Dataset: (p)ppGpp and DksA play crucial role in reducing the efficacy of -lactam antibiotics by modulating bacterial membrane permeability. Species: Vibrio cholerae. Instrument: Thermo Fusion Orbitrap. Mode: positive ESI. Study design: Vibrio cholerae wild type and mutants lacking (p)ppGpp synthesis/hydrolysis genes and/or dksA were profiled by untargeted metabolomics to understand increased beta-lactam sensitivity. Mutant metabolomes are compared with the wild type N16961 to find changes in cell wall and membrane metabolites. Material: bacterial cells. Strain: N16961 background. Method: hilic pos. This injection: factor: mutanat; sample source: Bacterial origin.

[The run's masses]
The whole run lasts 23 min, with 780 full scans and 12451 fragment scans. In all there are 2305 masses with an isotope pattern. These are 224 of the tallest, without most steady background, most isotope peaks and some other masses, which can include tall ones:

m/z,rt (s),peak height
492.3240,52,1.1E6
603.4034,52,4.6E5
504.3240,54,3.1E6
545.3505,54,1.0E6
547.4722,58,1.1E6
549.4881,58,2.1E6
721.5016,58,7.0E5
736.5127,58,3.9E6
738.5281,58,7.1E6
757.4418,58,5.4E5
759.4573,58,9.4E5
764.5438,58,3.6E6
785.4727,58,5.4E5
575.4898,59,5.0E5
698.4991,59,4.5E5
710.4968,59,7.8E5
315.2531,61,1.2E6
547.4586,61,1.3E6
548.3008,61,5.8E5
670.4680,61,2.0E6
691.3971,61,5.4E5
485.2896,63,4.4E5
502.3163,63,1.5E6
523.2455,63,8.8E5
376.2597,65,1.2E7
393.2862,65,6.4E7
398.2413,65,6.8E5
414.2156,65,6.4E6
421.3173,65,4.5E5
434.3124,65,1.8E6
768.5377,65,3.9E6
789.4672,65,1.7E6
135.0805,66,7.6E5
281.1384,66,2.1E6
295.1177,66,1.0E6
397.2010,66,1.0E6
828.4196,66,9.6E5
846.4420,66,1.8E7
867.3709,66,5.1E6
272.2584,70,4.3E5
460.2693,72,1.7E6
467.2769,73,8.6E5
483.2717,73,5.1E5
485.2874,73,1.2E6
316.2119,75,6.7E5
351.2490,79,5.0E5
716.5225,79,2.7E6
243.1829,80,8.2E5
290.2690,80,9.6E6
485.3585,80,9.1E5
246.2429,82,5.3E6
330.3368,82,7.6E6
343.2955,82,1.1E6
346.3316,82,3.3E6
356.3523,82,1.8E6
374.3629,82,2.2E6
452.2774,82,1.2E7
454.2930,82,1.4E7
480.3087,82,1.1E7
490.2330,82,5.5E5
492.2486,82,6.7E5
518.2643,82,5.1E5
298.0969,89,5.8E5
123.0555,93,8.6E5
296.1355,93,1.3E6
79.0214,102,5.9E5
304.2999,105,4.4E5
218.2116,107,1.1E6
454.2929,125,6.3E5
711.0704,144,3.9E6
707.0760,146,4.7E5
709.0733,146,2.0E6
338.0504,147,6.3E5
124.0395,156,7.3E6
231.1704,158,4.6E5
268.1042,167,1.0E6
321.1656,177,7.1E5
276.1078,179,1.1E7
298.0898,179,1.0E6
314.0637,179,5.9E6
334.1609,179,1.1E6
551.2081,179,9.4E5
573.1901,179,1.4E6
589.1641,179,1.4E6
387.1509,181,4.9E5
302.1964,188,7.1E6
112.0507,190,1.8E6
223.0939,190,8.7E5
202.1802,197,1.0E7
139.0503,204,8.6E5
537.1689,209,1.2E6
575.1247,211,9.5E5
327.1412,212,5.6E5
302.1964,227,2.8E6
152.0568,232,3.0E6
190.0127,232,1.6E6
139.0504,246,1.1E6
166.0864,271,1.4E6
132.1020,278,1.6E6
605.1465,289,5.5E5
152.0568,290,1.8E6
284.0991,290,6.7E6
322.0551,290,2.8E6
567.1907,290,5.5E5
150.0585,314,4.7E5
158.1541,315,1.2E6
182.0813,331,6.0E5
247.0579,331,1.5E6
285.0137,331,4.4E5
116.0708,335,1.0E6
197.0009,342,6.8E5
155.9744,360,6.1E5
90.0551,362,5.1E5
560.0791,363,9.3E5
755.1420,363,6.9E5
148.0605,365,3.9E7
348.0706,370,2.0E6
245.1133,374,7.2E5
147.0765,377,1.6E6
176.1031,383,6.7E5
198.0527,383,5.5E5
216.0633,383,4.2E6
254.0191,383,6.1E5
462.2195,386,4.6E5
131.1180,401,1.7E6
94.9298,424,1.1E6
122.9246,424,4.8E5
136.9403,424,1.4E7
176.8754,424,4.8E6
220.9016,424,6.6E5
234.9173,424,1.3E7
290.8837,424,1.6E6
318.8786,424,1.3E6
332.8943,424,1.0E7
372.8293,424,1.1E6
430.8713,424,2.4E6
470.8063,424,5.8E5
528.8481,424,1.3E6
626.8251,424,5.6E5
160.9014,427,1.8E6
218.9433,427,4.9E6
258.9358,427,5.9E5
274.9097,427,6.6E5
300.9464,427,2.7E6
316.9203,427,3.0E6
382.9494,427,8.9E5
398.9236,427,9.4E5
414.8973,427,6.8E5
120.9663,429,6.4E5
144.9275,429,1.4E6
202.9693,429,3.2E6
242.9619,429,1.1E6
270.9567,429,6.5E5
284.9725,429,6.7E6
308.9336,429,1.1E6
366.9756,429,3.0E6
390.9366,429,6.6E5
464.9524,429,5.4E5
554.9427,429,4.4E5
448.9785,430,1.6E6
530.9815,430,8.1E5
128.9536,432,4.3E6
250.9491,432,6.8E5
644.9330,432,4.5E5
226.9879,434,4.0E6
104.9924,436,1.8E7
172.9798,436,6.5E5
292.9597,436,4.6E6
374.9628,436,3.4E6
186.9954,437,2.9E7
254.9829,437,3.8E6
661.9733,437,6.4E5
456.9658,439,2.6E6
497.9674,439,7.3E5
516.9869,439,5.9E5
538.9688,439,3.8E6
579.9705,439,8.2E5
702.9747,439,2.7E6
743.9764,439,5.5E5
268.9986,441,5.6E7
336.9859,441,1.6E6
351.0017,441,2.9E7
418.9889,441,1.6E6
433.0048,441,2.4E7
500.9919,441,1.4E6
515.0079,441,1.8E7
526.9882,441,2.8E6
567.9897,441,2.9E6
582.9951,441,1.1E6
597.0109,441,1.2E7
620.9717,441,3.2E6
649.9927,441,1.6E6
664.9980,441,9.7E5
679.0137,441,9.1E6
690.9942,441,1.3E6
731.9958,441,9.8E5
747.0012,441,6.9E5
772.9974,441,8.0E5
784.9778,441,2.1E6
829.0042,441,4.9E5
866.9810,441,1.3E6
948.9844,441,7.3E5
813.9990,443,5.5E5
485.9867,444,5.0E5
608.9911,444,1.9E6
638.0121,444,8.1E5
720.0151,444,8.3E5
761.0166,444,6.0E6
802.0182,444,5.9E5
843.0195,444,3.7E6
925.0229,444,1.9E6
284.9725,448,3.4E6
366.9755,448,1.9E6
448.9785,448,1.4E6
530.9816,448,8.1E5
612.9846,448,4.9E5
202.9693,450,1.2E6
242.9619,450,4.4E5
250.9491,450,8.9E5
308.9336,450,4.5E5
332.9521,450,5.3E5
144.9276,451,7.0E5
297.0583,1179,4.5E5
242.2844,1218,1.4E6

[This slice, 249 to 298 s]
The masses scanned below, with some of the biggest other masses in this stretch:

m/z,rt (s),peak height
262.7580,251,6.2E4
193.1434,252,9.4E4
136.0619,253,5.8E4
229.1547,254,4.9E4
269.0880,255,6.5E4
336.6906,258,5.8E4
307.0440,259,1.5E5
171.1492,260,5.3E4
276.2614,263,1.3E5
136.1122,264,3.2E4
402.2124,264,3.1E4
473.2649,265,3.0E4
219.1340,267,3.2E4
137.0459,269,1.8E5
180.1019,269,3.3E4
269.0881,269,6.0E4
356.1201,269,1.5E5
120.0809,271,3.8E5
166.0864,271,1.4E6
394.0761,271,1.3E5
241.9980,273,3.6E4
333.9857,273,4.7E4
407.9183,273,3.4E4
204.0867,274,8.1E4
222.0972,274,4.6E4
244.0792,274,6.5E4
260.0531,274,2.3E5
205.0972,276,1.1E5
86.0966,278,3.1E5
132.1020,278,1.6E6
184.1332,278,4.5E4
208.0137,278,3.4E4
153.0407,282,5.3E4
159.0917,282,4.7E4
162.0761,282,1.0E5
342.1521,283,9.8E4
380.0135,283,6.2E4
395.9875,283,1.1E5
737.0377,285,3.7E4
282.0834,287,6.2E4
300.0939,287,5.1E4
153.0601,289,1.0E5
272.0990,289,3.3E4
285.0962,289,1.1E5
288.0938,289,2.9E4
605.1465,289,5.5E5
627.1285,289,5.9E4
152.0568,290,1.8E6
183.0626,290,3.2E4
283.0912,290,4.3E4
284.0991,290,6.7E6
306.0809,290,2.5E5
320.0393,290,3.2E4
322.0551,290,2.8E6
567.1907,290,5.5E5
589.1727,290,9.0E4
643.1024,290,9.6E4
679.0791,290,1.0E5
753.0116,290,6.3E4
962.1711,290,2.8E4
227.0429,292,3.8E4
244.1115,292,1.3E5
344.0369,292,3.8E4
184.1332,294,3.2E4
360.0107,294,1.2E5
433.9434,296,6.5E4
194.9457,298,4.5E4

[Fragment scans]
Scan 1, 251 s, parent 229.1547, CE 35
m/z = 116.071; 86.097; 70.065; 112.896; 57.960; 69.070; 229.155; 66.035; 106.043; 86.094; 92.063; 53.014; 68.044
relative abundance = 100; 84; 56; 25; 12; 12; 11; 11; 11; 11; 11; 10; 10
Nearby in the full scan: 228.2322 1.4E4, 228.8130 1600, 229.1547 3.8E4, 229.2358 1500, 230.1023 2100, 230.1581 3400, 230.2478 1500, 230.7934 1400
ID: C11H21N2O3+; most likely C11H20N2O3 as [M+H]+. No structure assigned.
Peaks:
- 53.014: C2HN2+
- 69.070: C5H9+
- 70.065: C4H8N+
- 86.097: C5H12N+
- 92.063: C7H8+•
- 116.071: C5H10NO2+
- 229.155: C11H21N2O3+ (precursor)
Chance of each structure for C11H20N2O3 [M+H]+:
- 0.05 H-Ile-Pro-OH, CCC(C)C(N)C(=O)N1CCCC1C(=O)O
- 0.05 Leucylproline, CC(C)CC(N)C(=O)N1CCCC1C(=O)O
- 0.90 none of these

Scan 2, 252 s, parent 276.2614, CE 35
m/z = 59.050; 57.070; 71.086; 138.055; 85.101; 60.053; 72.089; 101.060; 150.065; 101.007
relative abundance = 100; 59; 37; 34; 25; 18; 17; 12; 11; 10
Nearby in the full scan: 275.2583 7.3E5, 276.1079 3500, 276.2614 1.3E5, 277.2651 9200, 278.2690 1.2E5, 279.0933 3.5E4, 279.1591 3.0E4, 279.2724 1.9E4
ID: C16H35O3+; most likely C16H34O3 as [M+H]+. No structure assigned. What was isolated is the M+1 isotope of that ion.

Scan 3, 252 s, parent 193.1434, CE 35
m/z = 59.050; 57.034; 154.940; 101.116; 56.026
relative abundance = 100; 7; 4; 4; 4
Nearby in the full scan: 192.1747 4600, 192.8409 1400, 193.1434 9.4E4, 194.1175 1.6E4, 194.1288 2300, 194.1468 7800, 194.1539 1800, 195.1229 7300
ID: C9H21O4+; most likely C9H20O4 as [M+H]+. No structure assigned.
Peaks:
- 57.034: C3H5O+
- 59.050: C3H7O+
Chance of each structure for C9H20O4 [M+H]+:
- 0.28 2-[2-(2-hydroxypropoxy)propoxy]propan-1-ol, CC(O)COC(C)COC(C)CO
- 0.04 CC(CO)OCCCOCCCO (in silico)
- 0.03 CCOCCC(OCC)OCCO (in silico)
- 0.65 none of these

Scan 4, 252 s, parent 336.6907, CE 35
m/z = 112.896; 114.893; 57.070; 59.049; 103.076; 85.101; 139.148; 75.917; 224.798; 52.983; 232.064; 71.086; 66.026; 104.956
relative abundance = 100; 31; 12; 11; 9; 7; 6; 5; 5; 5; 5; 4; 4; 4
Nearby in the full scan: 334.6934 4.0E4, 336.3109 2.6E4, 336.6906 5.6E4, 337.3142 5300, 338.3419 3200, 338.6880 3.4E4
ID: Reads as inorganic or metal-containing ion.

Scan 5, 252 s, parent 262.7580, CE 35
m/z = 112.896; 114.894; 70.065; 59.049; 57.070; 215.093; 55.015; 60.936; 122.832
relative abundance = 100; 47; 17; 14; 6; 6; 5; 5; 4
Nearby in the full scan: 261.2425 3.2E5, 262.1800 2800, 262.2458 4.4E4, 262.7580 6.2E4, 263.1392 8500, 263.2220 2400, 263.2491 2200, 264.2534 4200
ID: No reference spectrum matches. Formula: undetermined.

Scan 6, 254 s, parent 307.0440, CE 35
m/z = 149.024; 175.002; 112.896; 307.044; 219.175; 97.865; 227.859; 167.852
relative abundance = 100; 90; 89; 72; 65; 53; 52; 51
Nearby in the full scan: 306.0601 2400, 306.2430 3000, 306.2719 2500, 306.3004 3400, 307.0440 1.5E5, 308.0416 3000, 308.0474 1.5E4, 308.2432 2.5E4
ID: Composition C10H12KN4O5+; not identified further. This ion alone may not settle the call. Some main peaks are unassigned, so the spectrum may be mixed.

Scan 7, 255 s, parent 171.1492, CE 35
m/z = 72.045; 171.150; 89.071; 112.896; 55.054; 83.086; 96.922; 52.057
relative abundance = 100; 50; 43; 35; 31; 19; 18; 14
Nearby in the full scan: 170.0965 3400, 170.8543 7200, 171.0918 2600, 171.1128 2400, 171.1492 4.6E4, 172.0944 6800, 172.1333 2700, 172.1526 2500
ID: Tentatively 3-Cyclohexyl-1,1-dimethylurea, CN(C)C(=O)NC1CCCCC1 (C9H18N2O, [M+H]+).
Peaks:
- 55.054: C4H7+
- 72.045: C3H6NO+ (loss of C6H13N)
- 83.086: C6H11+ (loss of C3H8N2O)
- 89.071: C3H9N2O+ (loss of C6H10)
- 171.150: C9H19N2O+ (precursor)
Chance of each structure for C9H18N2O [M+H]+:
- 0.59 3-Cyclohexyl-1,1-dimethylurea, CN(C)C(=O)NC1CCCCC1
- 0.05 N,N,4,4,6-pentamethyl-5,6-dihydro-1,3-oxazin-2-amine, CC1CC(C)(C)N=C(N(C)C)O1
- 0.36 none of these

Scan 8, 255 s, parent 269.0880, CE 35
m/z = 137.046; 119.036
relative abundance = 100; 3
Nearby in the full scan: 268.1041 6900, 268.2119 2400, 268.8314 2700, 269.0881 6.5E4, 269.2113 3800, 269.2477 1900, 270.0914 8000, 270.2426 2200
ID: Tentatively Inosine, O=c1nc[nH]c2c1ncn2C1OC(CO)C(O)C1O (C10H12N4O5, [M+H]+).
Peaks:
- 137.046: C5H5N4O+
Chance of each structure for C10H12N4O5 [M+H]+:
- 0.55 Inosine, O=c1nc[nH]c2c1ncn2C1OC(CO)C(O)C1O
- 0.10 Allopurinol riboside, OCC1OC(n2ncc3c(O)ncnc32)C(O)C1O
- 0.35 none of these

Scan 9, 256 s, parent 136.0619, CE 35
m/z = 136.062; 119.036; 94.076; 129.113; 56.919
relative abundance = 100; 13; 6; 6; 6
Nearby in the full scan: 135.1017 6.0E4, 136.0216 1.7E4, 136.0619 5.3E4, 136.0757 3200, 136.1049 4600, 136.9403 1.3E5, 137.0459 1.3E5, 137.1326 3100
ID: Composition C5H6N5+; not identified further.

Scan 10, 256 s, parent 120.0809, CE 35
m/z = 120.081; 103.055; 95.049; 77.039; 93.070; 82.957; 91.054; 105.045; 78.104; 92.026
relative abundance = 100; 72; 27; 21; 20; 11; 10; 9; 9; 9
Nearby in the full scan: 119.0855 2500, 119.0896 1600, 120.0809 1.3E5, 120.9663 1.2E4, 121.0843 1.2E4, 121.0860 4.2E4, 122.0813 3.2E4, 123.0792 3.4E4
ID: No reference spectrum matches. Formula: undetermined. Precursor loses NH3 to 103.055, HCN to 93.070.

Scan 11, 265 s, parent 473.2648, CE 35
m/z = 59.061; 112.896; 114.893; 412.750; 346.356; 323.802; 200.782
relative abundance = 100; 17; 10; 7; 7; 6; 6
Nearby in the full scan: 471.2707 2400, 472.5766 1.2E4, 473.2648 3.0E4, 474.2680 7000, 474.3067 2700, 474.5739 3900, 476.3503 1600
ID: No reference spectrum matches. Tentative formulas, best first: C26H37N2O6+, score 0.14.

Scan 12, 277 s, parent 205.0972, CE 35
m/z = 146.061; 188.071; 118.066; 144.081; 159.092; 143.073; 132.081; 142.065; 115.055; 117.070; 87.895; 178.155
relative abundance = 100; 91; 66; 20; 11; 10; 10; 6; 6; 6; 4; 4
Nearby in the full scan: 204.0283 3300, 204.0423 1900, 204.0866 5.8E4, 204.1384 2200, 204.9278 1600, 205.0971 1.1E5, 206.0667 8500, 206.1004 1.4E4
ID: Neutral formula C11H12N2O2 ([M+H]+); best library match Tryptophan, SMILES c1(CC(N)C(=O)O)c[nH]c2ccccc12. Isomers are not excluded.
Peaks:
- 115.055: C9H7+ (loss of C2H6N2O2)
- 117.070: C9H9+ (loss of C2H4N2O2)
- 118.066: C8H8N+ from *c1c[nH]c2ccccc12
- 132.081: C9H10N+ from *Cc1c[nH]c2ccccc12
- 142.065: C10H8N+ (loss of CH5NO2)
- 143.073: C10H9N+•
- 144.081: C10H10N+ (loss of CH3NO2)
- 146.061: C9H8NO+ (loss of C2H5NO)
- 159.092: C10H11N2+ tryptophan immonium
- 188.071: C11H10NO2+ (loss of NH3)

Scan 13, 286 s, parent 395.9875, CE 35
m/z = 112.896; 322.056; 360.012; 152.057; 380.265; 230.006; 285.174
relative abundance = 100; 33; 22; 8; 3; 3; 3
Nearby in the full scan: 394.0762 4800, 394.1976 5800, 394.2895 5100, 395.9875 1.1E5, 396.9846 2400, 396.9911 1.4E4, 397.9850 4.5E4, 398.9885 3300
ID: Reads as inorganic or metal-containing ion. A better scan would help confirm this.

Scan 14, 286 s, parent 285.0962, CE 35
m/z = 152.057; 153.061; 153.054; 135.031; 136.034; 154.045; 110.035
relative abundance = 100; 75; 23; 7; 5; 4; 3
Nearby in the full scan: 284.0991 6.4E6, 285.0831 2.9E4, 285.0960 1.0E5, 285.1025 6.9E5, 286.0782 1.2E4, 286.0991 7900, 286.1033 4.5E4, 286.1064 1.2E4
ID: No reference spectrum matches. Formula: undetermined. The spectrum may be mixed.

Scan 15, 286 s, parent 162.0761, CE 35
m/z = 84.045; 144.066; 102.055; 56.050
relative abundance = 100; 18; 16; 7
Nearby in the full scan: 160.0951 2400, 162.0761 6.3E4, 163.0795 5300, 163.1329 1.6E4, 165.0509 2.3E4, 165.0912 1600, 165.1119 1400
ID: Tentatively methyl glutamate, COC(=O)C(N)CCC(=O)O or a related isomer (C6H11NO4, [M+H]+).
Peaks:
- 56.050: C3H6N+
- 84.045: C4H6NO+ (loss of C2H6O3)
- 102.055: C4H8NO2+ (loss of C2H4O2)
- 144.066: C6H10NO3+ (loss of H2O)
Chance of each structure for C6H11NO4 [M+H]+:
- 0.49 methyl glutamate, COC(=O)C(N)CCC(=O)O
- 0.51 none of these

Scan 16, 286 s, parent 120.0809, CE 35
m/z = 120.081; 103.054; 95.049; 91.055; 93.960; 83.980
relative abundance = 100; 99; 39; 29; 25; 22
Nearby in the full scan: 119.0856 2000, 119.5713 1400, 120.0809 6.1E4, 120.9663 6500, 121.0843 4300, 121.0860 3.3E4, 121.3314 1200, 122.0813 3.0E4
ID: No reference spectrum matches. Formula: undetermined. Precursor loses NH3 to 103.054.

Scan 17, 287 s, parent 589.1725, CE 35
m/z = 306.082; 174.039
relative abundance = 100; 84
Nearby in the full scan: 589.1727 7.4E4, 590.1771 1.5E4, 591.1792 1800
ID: Tentatively Guanosine, Nc1nc2c(ncn2C2OC(CO)C(O)C2O)c(=O)[nH]1 or a related isomer (C10H13N5O5, [2M+Na]+). This ion alone may not settle the call.
Peaks:
- 174.039: C5H5N5NaO+
- 306.082: C10H13N5NaO5+

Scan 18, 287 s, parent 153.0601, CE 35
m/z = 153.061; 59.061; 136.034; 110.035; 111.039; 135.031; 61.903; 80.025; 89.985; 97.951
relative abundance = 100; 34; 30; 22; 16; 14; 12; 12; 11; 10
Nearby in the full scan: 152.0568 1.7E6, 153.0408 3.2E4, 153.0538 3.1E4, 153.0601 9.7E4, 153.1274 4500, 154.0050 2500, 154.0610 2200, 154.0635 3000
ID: Composition C5H6N5O+; not identified further. What was isolated is the M+1 isotope of that ion.

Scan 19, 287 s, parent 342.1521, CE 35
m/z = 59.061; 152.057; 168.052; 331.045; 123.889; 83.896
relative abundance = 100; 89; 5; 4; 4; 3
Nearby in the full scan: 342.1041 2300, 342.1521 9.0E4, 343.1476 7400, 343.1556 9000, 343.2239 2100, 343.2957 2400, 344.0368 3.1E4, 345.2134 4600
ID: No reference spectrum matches. Formula: undetermined.

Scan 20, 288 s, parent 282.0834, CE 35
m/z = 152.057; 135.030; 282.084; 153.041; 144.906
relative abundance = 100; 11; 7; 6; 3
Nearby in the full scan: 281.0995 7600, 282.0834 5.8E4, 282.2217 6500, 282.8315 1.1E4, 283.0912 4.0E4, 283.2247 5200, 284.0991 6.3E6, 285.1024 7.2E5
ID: C10H12N5O5+; most likely C10H11N5O5 as [M+H]+. No structure assigned.
Peaks:
- 135.030: C5H3N4O+
- 152.057: C5H6N5O+
- 153.041: C5H5N4O2+
- 282.084: C10H12N5O5+ (precursor)
Chance of each structure for C10H11N5O5 [M+H]+:
- 0.10 N=C1N=C2C(=NCN2C(C=O)OC(C=O)CO)C(=O)N1
- 0.08 Nc1nc2c(ncn2C2OC(C=O)C(O)C2O)c(=O)[nH]1
- 0.82 none of these

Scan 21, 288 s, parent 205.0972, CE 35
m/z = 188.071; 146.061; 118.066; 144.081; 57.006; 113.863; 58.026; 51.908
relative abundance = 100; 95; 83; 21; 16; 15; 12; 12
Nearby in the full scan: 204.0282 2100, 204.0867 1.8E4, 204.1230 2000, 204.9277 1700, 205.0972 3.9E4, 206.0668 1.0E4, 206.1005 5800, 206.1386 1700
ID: [M+H]+ of C11H12N2O2, probably Tryptophan, NC(Cc1c[nH]c2ccccc12)C(=O)O. Class: Indoles and derivatives.
Peaks:
- 118.066: C8H8N+ from *c1c[nH]c2ccccc12
- 144.081: C10H10N+ (loss of CH3NO2)
- 146.061: C9H8NO+ (loss of C2H5NO)
- 188.071: C11H10NO2+ (loss of NH3)
Chance of each structure for C11H12N2O2 [M+H]+:
- 0.80 Tryptophan, NC(Cc1c[nH]c2ccccc12)C(=O)O
- 0.20 none of these

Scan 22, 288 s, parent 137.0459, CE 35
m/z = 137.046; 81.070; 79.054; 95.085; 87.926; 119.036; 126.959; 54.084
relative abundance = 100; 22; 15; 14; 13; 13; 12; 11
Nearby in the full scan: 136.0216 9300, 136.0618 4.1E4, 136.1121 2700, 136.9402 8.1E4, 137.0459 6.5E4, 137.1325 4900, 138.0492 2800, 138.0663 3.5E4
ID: Composition C5H5N4O+; not identified further. A better scan would help confirm this. The spectrum may be mixed.

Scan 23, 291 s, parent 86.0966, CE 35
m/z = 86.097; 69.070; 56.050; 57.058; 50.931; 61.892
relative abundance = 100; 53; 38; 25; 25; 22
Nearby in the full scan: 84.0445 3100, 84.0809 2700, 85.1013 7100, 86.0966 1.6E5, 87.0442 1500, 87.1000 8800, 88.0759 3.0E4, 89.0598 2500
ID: C5H12N+; most likely C5H11N as [M+H]+. No structure assigned.
Peaks:
- 56.050: C3H6N+ (loss of C2H6)
- 69.070: C5H9+ (loss of NH3)
- 86.097: C5H12N+ (precursor)
Chance of each structure for C5H11N [M+H]+:
- 0.18 Cyclopentylamine, NC1CCCC1
- 0.09 pentan-2-imine, CCCC(C)=N
- 0.05 Piperidine, C1CCNCC1
- 0.68 none of these

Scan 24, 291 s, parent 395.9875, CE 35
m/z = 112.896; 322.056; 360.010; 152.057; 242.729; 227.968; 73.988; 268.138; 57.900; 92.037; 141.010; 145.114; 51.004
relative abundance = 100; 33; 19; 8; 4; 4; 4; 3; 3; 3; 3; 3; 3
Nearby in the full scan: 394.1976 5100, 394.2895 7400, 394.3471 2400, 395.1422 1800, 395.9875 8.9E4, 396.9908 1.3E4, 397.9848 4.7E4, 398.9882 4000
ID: Reads as inorganic or metal-containing ion. A better scan would help confirm this.

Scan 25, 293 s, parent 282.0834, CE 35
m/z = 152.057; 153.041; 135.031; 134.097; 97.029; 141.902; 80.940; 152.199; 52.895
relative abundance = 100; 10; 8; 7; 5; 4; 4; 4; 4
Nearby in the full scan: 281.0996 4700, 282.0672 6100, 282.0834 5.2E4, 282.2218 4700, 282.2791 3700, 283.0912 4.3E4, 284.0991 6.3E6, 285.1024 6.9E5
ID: C10H12N5O5+; most likely C10H11N5O5 as [M+H]+. No structure assigned.
Peaks:
- 97.029: C5H5O2+
- 135.031: C5H3N4O+
- 152.057: C5H6N5O+
- 153.041: C5H5N4O2+
Chance of each structure for C10H11N5O5 [M+H]+:
- 0.10 N=C1N=C2C(=NCN2C(C=O)OC(C=O)CO)C(=O)N1
- 0.08 Nc1nc2c(ncn2C2OC(C=O)C(O)C2O)c(=O)[nH]1
- 0.82 none of these

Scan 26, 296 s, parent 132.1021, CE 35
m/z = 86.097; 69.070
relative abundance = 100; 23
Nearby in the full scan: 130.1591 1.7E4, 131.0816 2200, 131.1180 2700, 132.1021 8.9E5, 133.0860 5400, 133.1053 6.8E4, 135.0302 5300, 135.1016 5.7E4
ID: Composition C6H14NO2+; not identified further. Class: Carboxylic acids and derivatives. Possibly formed in the source.
Peaks:
- 69.070: C5H9+ (loss of CH5NO2)
- 86.097: C5H12N+ (loss of CH2O2)

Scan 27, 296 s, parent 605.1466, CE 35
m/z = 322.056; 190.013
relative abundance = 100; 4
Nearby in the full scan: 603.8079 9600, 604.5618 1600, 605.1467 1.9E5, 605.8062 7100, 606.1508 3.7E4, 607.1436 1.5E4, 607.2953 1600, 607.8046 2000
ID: Elutes with scan 17, and together they fit one molecule, C10H13N5O5, as [2M+Na]+ there and [2M+K]+ here. The ion is then C20H26KN10O10+.

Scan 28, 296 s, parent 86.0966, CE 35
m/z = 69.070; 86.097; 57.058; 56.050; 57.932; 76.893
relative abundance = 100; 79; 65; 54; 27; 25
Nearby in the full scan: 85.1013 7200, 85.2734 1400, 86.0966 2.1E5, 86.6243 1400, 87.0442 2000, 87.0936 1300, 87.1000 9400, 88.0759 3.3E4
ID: Comes out with scan 26, which has this ion among its fragments, so it may be a piece formed before the scan. Without that clue: Composition C5H12N+; not identified further. Class: Organonitrogen compounds.
Peaks:
- 56.050: C3H6N+ (loss of C2H6)
- 69.070: C5H9+ (loss of NH3)
- 86.097: C5H12N+ (precursor)

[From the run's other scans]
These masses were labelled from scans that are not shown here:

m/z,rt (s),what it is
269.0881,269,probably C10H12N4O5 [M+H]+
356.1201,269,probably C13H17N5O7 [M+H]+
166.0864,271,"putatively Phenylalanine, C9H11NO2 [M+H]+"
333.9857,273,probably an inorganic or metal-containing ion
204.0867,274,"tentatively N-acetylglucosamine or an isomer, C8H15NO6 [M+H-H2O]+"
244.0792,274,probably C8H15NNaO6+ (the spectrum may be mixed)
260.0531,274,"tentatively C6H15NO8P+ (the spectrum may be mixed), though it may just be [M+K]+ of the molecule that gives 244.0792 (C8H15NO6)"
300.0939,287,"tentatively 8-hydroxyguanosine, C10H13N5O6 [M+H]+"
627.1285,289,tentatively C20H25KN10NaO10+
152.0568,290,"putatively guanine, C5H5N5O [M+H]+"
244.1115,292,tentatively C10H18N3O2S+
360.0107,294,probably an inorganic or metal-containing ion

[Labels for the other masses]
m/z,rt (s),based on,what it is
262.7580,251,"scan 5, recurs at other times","unlabelled (perhaps background, or a peak's tail)"
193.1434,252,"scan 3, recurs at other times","probably C9H20O4 [M+H]+ (perhaps background, or a peak's tail)"
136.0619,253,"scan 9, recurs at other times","probably C5H6N5+ (perhaps background, or a peak's tail)"
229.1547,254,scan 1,probably C11H20N2O3 [M+H]+
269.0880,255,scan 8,"tentatively Inosine, C10H12N4O5 [M+H]+"
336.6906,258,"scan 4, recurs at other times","probably an inorganic or metal-containing ion (perhaps background, or a peak's tail)"
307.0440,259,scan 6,probably C10H12KN4O5+ (the spectrum may be mixed)
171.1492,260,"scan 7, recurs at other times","tentatively 3-Cyclohexyl-1,1-dimethylurea, C9H18N2O [M+H]+ (perhaps background, or a peak's tail)"
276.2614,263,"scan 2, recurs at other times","perhaps an isotope peak of C16H35O3+ (perhaps background, or a peak's tail)"
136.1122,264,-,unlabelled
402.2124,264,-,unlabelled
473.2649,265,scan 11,unlabelled
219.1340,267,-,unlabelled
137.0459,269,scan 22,probably C5H5N4O+ (the spectrum may be mixed)
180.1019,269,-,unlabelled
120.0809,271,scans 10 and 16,unlabelled
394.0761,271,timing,probably [M+K]+ of the molecule that gives 356.1201 (C13H17N5O7)
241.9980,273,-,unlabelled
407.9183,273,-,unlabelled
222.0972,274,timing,probably [M+H]+ of the molecule that gives 244.0792 (C8H15NO6)
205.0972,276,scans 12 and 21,"putatively Tryptophan, C11H12N2O2 [M+H]+"
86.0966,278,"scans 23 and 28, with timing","C5H12N+, probably an in-source fragment of the molecule that gives 132.1020 (C6H14NO2+)"
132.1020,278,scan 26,C6H14NO2+
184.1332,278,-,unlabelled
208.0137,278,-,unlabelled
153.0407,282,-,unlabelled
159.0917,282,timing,probably an in-source fragment of the molecule that gives 205.0972 (putatively Tryptophan)
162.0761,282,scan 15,"tentatively methyl glutamate or an isomer, C6H11NO4 [M+H]+"
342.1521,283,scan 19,unlabelled
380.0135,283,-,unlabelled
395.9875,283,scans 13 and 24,probably an inorganic or metal-containing ion
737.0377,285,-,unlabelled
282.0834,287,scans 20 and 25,probably C10H11N5O5 [M+H]+
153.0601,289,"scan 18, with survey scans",probably an isotope peak of 152.0568
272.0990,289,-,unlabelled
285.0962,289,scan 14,unlabelled
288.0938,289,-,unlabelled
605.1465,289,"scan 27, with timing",probably [2M+K]+ of the molecule that gives 589.1727 (tentatively Guanosine or an isomer)
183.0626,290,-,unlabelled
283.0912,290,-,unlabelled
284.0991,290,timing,probably [M+H]+ of the molecule that gives 589.1727 (tentatively Guanosine or an isomer)
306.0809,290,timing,probably [M+Na]+ of the molecule that gives 589.1727 (tentatively Guanosine or an isomer)
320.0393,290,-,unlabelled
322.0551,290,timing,probably [M+K]+ of the molecule that gives 589.1727 (tentatively Guanosine or an isomer)
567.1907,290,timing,probably [2M+H]+ of the molecule that gives 589.1727 (tentatively Guanosine or an isomer)
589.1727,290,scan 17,"tentatively Guanosine or an isomer, C10H13N5O5 [2M+Na]+"
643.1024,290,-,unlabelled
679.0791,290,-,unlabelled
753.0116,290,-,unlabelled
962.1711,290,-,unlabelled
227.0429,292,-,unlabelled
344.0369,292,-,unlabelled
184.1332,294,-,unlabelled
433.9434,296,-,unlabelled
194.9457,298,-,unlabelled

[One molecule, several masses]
- At 269 s, 2 masses probably come from one molecule, C13H17N5O7: 356.1201 [M+H]+ and 394.0761 [M+K]+.
- At 274 s, 2 masses probably come from one molecule, C8H15NO6: 244.0792 [M+Na]+ and 222.0972 [M+H]+.
- At 276 s, 2 masses probably come from one molecule, putatively Tryptophan (C11H12N2O2): 205.0972 [M+H]+ and 159.0917 fragment.
- At 290 s, 6 masses probably come from one molecule, tentatively Guanosine or an isomer (C10H13N5O5): 589.1727 [2M+Na]+, 284.0991 [M+H]+, 306.0809 [M+Na]+, 322.0551 [M+K]+, 567.1907 [2M+H]+ and 605.1465 [2M+K]+.